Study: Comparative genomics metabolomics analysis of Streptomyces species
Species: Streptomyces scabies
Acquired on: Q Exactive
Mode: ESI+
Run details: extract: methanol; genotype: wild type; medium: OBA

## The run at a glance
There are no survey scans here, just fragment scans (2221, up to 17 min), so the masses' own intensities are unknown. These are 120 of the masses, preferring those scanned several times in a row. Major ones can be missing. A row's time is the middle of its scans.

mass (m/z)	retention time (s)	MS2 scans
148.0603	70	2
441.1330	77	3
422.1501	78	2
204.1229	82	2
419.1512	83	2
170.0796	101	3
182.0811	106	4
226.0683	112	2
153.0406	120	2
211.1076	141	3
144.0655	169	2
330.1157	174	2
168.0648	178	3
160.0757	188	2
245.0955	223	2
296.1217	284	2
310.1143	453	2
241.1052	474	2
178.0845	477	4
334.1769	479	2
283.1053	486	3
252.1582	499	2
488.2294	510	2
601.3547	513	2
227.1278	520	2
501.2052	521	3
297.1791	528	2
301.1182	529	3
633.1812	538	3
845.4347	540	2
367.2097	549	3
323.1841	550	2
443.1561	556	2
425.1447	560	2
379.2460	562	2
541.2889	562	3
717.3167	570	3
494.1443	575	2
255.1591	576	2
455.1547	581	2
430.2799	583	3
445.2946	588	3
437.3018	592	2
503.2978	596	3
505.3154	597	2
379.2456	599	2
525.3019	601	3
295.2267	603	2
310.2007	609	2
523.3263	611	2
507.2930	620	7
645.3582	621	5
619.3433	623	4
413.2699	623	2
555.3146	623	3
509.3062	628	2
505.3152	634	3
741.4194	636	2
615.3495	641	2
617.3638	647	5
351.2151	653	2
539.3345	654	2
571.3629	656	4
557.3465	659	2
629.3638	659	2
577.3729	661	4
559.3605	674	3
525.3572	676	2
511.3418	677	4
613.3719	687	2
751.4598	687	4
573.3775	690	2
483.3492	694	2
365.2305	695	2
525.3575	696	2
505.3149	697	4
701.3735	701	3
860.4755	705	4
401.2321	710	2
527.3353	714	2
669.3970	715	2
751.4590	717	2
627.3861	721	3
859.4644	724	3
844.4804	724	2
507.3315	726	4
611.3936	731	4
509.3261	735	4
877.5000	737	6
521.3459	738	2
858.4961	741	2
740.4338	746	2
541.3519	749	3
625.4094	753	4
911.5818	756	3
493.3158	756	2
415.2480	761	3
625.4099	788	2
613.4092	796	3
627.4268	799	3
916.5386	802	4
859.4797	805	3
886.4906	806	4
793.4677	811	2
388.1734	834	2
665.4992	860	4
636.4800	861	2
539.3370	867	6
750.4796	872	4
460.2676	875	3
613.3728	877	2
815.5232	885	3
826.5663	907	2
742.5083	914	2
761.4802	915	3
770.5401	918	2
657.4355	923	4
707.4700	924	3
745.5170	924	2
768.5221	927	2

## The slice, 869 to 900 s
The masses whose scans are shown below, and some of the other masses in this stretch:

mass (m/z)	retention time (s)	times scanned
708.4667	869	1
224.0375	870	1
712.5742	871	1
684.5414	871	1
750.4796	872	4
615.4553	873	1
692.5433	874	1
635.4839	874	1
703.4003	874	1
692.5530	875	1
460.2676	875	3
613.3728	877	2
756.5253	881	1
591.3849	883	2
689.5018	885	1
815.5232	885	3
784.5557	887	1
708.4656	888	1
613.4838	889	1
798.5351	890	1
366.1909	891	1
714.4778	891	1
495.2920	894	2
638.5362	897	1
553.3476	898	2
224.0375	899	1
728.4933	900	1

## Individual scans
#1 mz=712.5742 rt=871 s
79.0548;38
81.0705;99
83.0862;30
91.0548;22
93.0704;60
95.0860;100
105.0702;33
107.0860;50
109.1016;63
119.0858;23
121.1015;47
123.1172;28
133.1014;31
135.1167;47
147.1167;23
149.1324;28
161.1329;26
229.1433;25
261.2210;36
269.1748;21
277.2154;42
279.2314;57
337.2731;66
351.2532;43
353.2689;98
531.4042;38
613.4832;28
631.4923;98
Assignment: Fragments with one fitting formula: 161.1329 C12H17+, 149.1324 C11H17+, 147.1167 C11H15+, 135.1167 C10H15+, 133.1014 C10H13+, 123.1172 C9H15+, 121.1015 C9H13+, 119.0858 C9H11+, 109.1016 C8H13+, 107.0860 C8H11+, 105.0702 C8H9+, 95.0860 C7H11+, 93.0704 C7H9+, 91.0548 C7H7+, 81.0705 C6H9+, 79.0548 C6H7+.

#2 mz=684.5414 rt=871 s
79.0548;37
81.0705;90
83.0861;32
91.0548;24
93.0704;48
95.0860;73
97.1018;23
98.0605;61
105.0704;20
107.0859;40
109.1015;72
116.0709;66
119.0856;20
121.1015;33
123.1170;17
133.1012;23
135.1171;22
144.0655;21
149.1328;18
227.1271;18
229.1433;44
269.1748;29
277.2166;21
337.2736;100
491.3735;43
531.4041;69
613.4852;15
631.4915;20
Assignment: Ion formula probably C39H74NO8+. A better scan would help confirm this. Confidence 0.75.
Peak assignments: 79.0548 C6H7+ | 81.0705 C6H9+ | 83.0861 C6H11+ | 91.0548 C7H7+ | 93.0704 C7H9+ | 95.0860 C7H11+ | 97.1018 C7H13+ | 105.0704 C8H9+ | 107.0859 C8H11+ | 109.1015 C8H13+ | 119.0856 C9H11+ | 121.1015 C9H13+ | 123.1170 C9H15+ | 133.1012 C10H13+ | 135.1171 C10H15+ | 149.1328 C11H17+ | 229.1433 C12H21O4+ | 269.1748 C15H25O4+ | 277.2166 C18H29O2+ | 337.2736 C21H37O3+ | 613.4852 C39H65O5+

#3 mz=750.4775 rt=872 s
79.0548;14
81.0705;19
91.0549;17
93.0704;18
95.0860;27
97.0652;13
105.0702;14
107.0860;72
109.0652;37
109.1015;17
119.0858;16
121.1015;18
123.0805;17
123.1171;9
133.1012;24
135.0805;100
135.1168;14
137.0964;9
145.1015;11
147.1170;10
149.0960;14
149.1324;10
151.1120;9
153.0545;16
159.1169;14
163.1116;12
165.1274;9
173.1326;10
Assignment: Ion formula probably C39H69NNaO11+. Another ion of the same compound would help confirm this. Confidence 0.82.
Peak assignments: 79.0548 C6H7+ | 81.0705 C6H9+ | 91.0549 C7H7+ | 93.0704 C7H9+ | 95.0860 C7H11+ | 97.0652 C6H9O+ | 105.0702 C8H9+ | 107.0860 C8H11+ | 109.0652 C7H9O+ | 109.1015 C8H13+ | 119.0858 C9H11+ | 121.1015 C9H13+ | 123.0805 C8H11O+ | 123.1171 C9H15+ | 133.1012 C10H13+ | 135.0805 C9H11O+ | 135.1168 C10H15+ | 137.0964 C9H13O+ | 145.1015 C11H13+ | 147.1170 C11H15+ | 149.0960 C10H13O+ | 149.1324 C11H17+ | 151.1120 C10H15O+ | 153.0545 C8H9O3+ | 159.1169 C12H15+ | 163.1116 C11H15O+ | 165.1274 C11H17O+ | 173.1326 C13H17+

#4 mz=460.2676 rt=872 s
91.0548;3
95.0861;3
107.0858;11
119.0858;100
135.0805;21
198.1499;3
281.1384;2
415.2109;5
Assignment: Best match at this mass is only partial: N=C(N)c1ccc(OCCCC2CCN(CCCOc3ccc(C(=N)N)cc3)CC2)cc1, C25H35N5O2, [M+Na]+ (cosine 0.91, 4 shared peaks). Fragments with one fitting formula: 135.0805 C9H11O+, 119.0858 C9H11+, 107.0858 C8H11+.

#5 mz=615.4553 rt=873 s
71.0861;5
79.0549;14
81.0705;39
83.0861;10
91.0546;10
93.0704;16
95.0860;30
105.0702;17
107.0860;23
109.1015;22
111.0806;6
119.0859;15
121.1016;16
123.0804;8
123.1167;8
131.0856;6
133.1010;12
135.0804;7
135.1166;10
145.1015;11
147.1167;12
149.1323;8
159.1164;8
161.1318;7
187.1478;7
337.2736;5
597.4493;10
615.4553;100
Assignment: Ranked ion formulas (unconfirmed): C45H59O+, score 0.71. Top candidate: [M+H]+ of C45H58O. If C45H59O+: fragment formulas: 187.1478 C14H19+, 161.1318 C12H17+, 159.1164 C12H15+, 149.1323 C11H17+, 147.1167 C11H15+, 145.1015 C11H13+, 135.1166 C10H15+, 135.0804 C9H11O+, 133.1010 C10H13+, 131.0856 C10H11+, 123.1167 C9H15+, 123.0804 C8H11O+, 121.1016 C9H13+, 119.0859 C9H11+, 111.0806 C7H11O+, 109.1015 C8H13+, 107.0860 C8H11+, 105.0702 C8H9+, 95.0860 C7H11+, 93.0704 C7H9+, 91.0546 C7H7+, 83.0861 C6H11+, 81.0705 C6H9+, 79.0549 C6H7+, 71.0861 C5H11+.

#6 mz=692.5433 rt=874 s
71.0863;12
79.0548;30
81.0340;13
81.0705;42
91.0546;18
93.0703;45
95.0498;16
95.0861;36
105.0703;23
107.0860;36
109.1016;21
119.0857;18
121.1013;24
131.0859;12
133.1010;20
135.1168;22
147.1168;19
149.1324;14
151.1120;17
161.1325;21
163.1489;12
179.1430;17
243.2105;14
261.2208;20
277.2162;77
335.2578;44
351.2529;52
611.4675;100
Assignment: Ion formula probably C39H75NNaO7+. Another ion of the same compound would help confirm this. Confidence 0.83.
Peak assignments: 71.0863 C5H11+ | 79.0548 C6H7+ | 81.0340 C5H5O+ | 81.0705 C6H9+ | 91.0546 C7H7+ | 93.0703 C7H9+ | 95.0498 C6H7O+ | 95.0861 C7H11+ | 105.0703 C8H9+ | 107.0860 C8H11+ | 109.1016 C8H13+ | 119.0857 C9H11+ | 121.1013 C9H13+ | 131.0859 C10H11+ | 133.1010 C10H13+ | 135.1168 C10H15+ | 147.1168 C11H15+ | 149.1324 C11H17+ | 151.1120 C10H15O+ | 161.1325 C12H17+ | 163.1489 C12H19+ | 179.1430 C12H19O+ | 243.2105 C18H27+ | 261.2208 C18H29O+ | 277.2162 C18H29O2+ | 335.2578 C21H35O3+ | 351.2529 C21H35O4+

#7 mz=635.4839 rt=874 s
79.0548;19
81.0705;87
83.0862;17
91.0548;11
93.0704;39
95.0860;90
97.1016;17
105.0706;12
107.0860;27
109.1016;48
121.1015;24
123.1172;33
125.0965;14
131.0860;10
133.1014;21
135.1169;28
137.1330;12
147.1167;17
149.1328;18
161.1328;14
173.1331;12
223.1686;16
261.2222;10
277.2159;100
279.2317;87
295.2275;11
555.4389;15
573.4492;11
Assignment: Ranked ion formulas (unconfirmed): C33H67N2O9+, score 0.61; C45H63O2+, score 0.10. If C33H67N2O9+: fragment formulas: 573.4492 C31H61N2O7+, 555.4389 C31H59N2O6+, 295.2275 C18H31O3+, 279.2317 C18H31O2+, 277.2159 C18H29O2+, 261.2222 C18H29O+, 173.1331 C13H17+, 161.1328 C12H17+, 149.1328 C11H17+, 147.1167 C11H15+, 137.1330 C10H17+, 135.1169 C10H15+, 133.1014 C10H13+, 131.0860 C10H11+, 125.0965 C8H13O+, 123.1172 C9H15+, 121.1015 C9H13+, 109.1016 C8H13+, 107.0860 C8H11+, 105.0706 C8H9+, 97.1016 C7H13+, 95.0860 C7H11+, 93.0704 C7H9+, 91.0548 C7H7+, 83.0862 C6H11+, 81.0705 C6H9+, 79.0548 C6H7+.

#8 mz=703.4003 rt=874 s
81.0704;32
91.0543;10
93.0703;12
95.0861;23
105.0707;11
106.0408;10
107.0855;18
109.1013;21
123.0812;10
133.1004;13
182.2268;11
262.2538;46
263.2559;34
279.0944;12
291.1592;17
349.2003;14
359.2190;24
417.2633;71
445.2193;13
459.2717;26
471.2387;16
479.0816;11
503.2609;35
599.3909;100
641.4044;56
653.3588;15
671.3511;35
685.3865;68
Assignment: Fragments with one fitting formula: 109.1013 C8H13+, 107.0855 C8H11+, 95.0861 C7H11+, 93.0703 C7H9+, 91.0543 C7H7+, 81.0704 C6H9+.

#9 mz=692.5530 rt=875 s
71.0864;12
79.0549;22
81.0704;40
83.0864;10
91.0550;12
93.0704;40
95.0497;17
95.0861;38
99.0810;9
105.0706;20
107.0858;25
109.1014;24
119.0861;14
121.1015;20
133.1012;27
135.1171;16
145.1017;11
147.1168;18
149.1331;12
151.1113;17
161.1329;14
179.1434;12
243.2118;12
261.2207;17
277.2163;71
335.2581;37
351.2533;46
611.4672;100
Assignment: Fragments with one fitting formula: 161.1329 C12H17+, 149.1331 C11H17+, 147.1168 C11H15+, 145.1017 C11H13+, 135.1171 C10H15+, 133.1012 C10H13+, 121.1015 C9H13+, 119.0861 C9H11+, 109.1014 C8H13+, 107.0858 C8H11+, 99.0810 C6H11O+, 95.0861 C7H11+, 95.0497 C6H7O+, 93.0704 C7H9+, 81.0704 C6H9+.

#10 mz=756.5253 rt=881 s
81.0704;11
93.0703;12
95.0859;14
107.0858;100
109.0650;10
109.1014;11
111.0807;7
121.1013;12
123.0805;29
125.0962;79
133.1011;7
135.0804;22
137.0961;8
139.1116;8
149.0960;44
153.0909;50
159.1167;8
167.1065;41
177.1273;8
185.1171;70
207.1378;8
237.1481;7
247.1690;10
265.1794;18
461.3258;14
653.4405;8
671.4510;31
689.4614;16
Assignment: [M+NH4]+ of C41H70O11; a weak lead is COCC1(O)OC(C2CC(C)C(C3(C)CCC(C4(C)CC(C)C5(OC(CC6CCC(C)C(C(C)C(=O)O)O6)CC(OC)C5C)O4)O3)O2)C(C)CC1C or something close to it. Confidence 0.52.
Peak assignments: 81.0704 C6H9+ | 93.0703 C7H9+ | 95.0859 C7H11+ | 107.0858 C8H11+ | 109.0650 C7H9O+ | 109.1014 C8H13+ | 111.0807 C7H11O+ | 121.1013 C9H13+ | 123.0805 C8H11O+ | 125.0962 C8H13O+ | 133.1011 C10H13+ | 135.0804 C9H11O+ | 137.0961 C9H13O+ | 139.1116 C9H15O+ | 149.0960 C10H13O+ | 153.0909 C9H13O2+ | 159.1167 C12H15+ | 167.1065 C10H15O2+ | 177.1273 C12H17O+ | 185.1171 C10H17O3+ | 207.1378 C13H19O2+ | 237.1481 C14H21O3+ | 247.1690 C16H23O2+ | 265.1794 C16H25O3+ | 461.3258 C28H45O5+ | 653.4405 C40H61O7+ | 671.4510 C40H63O8+

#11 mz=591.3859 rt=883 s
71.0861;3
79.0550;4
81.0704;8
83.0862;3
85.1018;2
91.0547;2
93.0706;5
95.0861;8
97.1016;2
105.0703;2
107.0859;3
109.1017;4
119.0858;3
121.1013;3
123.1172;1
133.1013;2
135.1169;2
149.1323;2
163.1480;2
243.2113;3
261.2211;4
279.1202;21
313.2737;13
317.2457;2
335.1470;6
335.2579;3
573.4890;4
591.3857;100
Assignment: Ranked ion formulas (unconfirmed): C38H55O3S+, score 0.16; C32H56NaO8+, score 0.13. Fragments with one fitting formula: 163.1480 C12H19+, 149.1323 C11H17+, 135.1169 C10H15+, 133.1013 C10H13+, 123.1172 C9H15+, 121.1013 C9H13+, 119.0858 C9H11+, 109.1017 C8H13+, 107.0859 C8H11+, 105.0703 C8H9+, 97.1016 C7H13+, 95.0861 C7H11+, 91.0547 C7H7+, 85.1018 C6H13+, 81.0704 C6H9+, 71.0861 C5H11+.

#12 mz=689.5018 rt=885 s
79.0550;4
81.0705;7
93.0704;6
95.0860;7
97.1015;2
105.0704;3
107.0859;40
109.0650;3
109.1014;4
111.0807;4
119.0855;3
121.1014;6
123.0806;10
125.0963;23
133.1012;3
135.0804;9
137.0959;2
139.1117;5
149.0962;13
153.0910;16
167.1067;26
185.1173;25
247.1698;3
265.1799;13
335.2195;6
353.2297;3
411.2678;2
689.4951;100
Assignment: Ranked ion formulas (unconfirmed): C40H70N2O5P+, score 0.21; C38H73O8S+, score 0.09. Fragments with one fitting formula: 149.0962 C10H13O+, 139.1117 C9H15O+, 137.0959 C9H13O+, 135.0804 C9H11O+, 133.1012 C10H13+, 125.0963 C8H13O+, 123.0806 C8H11O+, 121.1014 C9H13+, 119.0855 C9H11+, 111.0807 C7H11O+, 109.1014 C8H13+, 109.0650 C7H9O+, 107.0859 C8H11+, 105.0704 C8H9+, 97.1015 C7H13+, 95.0860 C7H11+, 93.0704 C7H9+.

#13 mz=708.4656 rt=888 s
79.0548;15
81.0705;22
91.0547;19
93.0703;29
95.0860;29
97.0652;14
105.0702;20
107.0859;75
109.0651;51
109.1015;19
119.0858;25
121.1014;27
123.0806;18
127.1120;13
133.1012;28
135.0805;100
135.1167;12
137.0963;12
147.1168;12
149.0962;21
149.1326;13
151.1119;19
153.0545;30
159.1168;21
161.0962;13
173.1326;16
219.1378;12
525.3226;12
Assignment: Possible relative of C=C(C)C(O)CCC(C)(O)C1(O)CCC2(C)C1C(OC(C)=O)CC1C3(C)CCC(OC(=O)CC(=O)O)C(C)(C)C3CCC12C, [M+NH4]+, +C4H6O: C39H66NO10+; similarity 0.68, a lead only. Ranked ion formulas (unconfirmed): C37H67NNaO10+, score 0.29. Fragments with one fitting formula: 173.1326 C13H17+, 159.1168 C12H15+, 153.0545 C8H9O3+, 151.1119 C10H15O+, 149.1326 C11H17+, 149.0962 C10H13O+, 147.1168 C11H15+, 137.0963 C9H13O+, 135.1167 C10H15+, 135.0805 C9H11O+, 133.1012 C10H13+, 127.1120 C8H15O+, 123.0806 C8H11O+, 121.1014 C9H13+, 119.0858 C9H11+, 109.1015 C8H13+, 109.0651 C7H9O+, 107.0859 C8H11+, 105.0702 C8H9+, 97.0652 C6H9O+, 95.0860 C7H11+, 93.0703 C7H9+, 91.0547 C7H7+, 81.0705 C6H9+, 79.0548 C6H7+.

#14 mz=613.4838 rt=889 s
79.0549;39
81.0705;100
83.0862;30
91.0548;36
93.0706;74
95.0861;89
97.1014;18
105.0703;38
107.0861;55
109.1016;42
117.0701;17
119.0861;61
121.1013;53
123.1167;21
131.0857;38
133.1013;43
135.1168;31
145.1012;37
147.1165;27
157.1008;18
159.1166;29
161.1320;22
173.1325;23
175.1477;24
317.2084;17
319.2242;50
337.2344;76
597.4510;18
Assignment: Fragments with one fitting formula: 173.1325 C13H17+, 145.1012 C11H13+, 135.1168 C10H15+, 133.1013 C10H13+, 131.0857 C10H11+, 123.1167 C9H15+, 121.1013 C9H13+, 119.0861 C9H11+, 117.0701 C9H9+, 109.1016 C8H13+, 107.0861 C8H11+, 105.0703 C8H9+, 97.1014 C7H13+, 95.0861 C7H11+, 91.0548 C7H7+.

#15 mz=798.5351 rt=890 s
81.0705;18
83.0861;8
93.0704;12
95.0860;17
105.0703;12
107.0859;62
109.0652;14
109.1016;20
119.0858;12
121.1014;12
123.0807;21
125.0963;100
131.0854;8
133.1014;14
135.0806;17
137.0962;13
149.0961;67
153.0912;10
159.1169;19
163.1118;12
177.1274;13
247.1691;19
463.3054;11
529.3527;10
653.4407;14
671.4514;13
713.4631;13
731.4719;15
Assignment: [M+NH4]+ of C43H72O12; a weak lead is COC(=O)C(C)C1OC(CC2CC(OC)C(C)C3(O2)OC(C)(C2CCC(C)(C4OC(C5OC(O)(COC(C)=O)C(C)CC5C)CC4C)O2)CC3C)CCC1C or something close to it. Confidence 0.51.
Candidates for C43H72O12 [M+NH4]+, with the chance of each: COC(=O)C(C)C1OC(CC2CC(OC)C(C)C3(O2)OC(C)(C2CCC(C)(C4OC(C5OC(O)(COC(C)=O)C(C)CC5C)CC4C)O2)CC3C)CCC1C, p=0.27 | COC1CC(CC2CCC(C)C(C(C)C(=O)O)O2)OC2(OC(C)(C3CCC(C)(C4OC(C5OC(COC(C)=O)(OC)C(C)CC5C)CC4C)O3)CC2C)C1C (in silico), p=0.03 | something else, p=0.70
Peak assignments: 81.0705 C6H9+ | 83.0861 C6H11+ | 93.0704 C7H9+ | 95.0860 C7H11+ | 105.0703 C8H9+ | 107.0859 C8H11+ | 109.0652 C7H9O+ | 109.1016 C8H13+ | 119.0858 C9H11+ | 121.1014 C9H13+ | 123.0807 C8H11O+ | 125.0963 C8H13O+ | 131.0854 C10H11+ | 133.1014 C10H13+ | 135.0806 C9H11O+ | 137.0962 C9H13O+ | 149.0961 C10H13O+ | 153.0912 C9H13O2+ | 159.1169 C12H15+ | 163.1118 C11H15O+ | 177.1274 C12H17O+ | 247.1691 C16H23O2+ | 463.3054 C27H43O6+ | 653.4407 C40H61O7+ | 671.4514 C40H63O8+ | 713.4631 C42H65O9+

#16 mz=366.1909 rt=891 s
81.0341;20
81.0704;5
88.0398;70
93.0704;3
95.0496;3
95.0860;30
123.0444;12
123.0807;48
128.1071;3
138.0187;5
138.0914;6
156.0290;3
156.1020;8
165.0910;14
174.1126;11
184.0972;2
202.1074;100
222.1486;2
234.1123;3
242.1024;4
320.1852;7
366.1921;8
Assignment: [M+H]+ of C19H27NO6; best candidate, uncertain: Harzianic acid, CCCC=CC=CC(O)=C1C(=O)C(CC(O)(C(=O)O)C(C)C)N(C)C1=O. Confidence 0.54.
Candidates for C19H27NO6 [M+H]+, with the chance of each: Harzianic acid, CCCC=CC=CC(O)=C1C(=O)C(CC(O)(C(=O)O)C(C)C)N(C)C1=O, p=0.54 | something else, p=0.46
Peak assignments: 81.0341 C5H5O+ | 81.0704 C6H9+ | 88.0398 C3H6NO2+ | 95.0860 C7H11+ | 123.0444 C7H7O2+ | 123.0807 C8H11O+ | 138.0187 C6H4NO3+ | 138.0914 C8H12NO+ | 156.1020 C8H14NO2+ | 165.0910 C10H13O2+ | 174.1126 C8H16NO3+ | 202.1074 C9H16NO4+ | 242.1024 C11H16NO5+ | 320.1852 C18H26NO4+ (CH2O2 lost) | 366.1921 C19H28NO6+ precursor

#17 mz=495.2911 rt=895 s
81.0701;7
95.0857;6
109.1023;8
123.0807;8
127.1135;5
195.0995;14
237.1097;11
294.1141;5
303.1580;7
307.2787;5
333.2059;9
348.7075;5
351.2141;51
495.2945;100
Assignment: [M+Na]+ of C25H44O8; a weak lead is CCC(OC)C(C)C1OC1C(O)C(C)C=CC=C(C)C1OC(OC)C(OC)C(OC)C1OC or something close to it. A better scan would help confirm this. Confidence 0.54.
Peak assignments: 81.0701 C6H9+ | 95.0857 C7H11+ | 109.1023 C8H13+ | 123.0807 C8H11O+ | 195.0995 C9H16NaO3+ | 237.1097 C11H18NaO4+ | 303.1580 C16H24NaO4+ | 351.2141 C18H32NaO5+ | 495.2945 C25H44NaO8+ precursor

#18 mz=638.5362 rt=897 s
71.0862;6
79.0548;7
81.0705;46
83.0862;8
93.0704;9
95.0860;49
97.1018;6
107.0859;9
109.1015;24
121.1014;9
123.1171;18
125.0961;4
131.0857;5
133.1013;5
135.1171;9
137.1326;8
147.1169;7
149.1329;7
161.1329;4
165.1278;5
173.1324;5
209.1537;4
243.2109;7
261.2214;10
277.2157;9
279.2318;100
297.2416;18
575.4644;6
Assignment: Fragments with one fitting formula: 173.1324 C13H17+, 149.1329 C11H17+, 147.1169 C11H15+, 137.1326 C10H17+, 135.1171 C10H15+, 123.1171 C9H15+, 121.1014 C9H13+, 109.1015 C8H13+, 107.0859 C8H11+, 97.1018 C7H13+, 95.0860 C7H11+, 93.0704 C7H9+, 79.0548 C6H7+.

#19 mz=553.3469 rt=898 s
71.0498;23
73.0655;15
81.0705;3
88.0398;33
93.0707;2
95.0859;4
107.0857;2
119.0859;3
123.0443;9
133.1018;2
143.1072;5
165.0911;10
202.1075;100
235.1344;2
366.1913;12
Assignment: Fragments with one fitting formula: 123.0443 C7H7O2+, 88.0398 C3H6NO2+.

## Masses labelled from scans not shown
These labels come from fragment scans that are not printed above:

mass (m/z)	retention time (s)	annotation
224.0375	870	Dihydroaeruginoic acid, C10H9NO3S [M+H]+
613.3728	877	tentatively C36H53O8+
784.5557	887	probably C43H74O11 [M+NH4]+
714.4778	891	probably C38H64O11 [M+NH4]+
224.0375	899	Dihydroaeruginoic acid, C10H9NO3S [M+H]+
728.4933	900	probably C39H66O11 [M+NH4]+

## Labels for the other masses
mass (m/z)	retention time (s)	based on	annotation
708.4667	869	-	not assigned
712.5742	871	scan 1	not assigned
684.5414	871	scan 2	tentatively C39H74NO8+
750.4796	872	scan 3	tentatively C39H69NNaO11+
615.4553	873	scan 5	not assigned
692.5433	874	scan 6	tentatively C39H75NNaO7+
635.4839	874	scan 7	not assigned
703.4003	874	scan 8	not assigned
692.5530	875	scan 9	not assigned
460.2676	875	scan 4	not assigned
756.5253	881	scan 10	tentatively COCC1(O)OC(C2CC(C)C(C3(C)CCC(C4(C)CC(C)C5(OC(CC6CCC(C)C(C(C)C(=O)O)O6)CC(OC)C5C)O4)O3)O2)C(C)CC1C or an isomer, C41H70O11 [M+NH4]+
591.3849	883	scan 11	not assigned
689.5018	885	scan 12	not assigned
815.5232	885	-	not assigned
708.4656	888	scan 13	not assigned
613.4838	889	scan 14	not assigned
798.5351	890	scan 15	tentatively COC(=O)C(C)C1OC(CC2CC(OC)C(C)C3(O2)OC(C)(C2CCC(C)(C4OC(C5OC(O)(COC(C)=O)C(C)CC5C)CC4C)O2)CC3C)CCC1C or an isomer, C43H72O12 [M+NH4]+
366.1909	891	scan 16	tentatively Harzianic acid, C19H27NO6 [M+H]+
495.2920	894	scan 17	tentatively CCC(OC)C(C)C1OC1C(O)C(C)C=CC=C(C)C1OC(OC)C(OC)C(OC)C1OC or an isomer, C25H44O8 [M+Na]+
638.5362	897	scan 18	not assigned
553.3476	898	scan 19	not assigned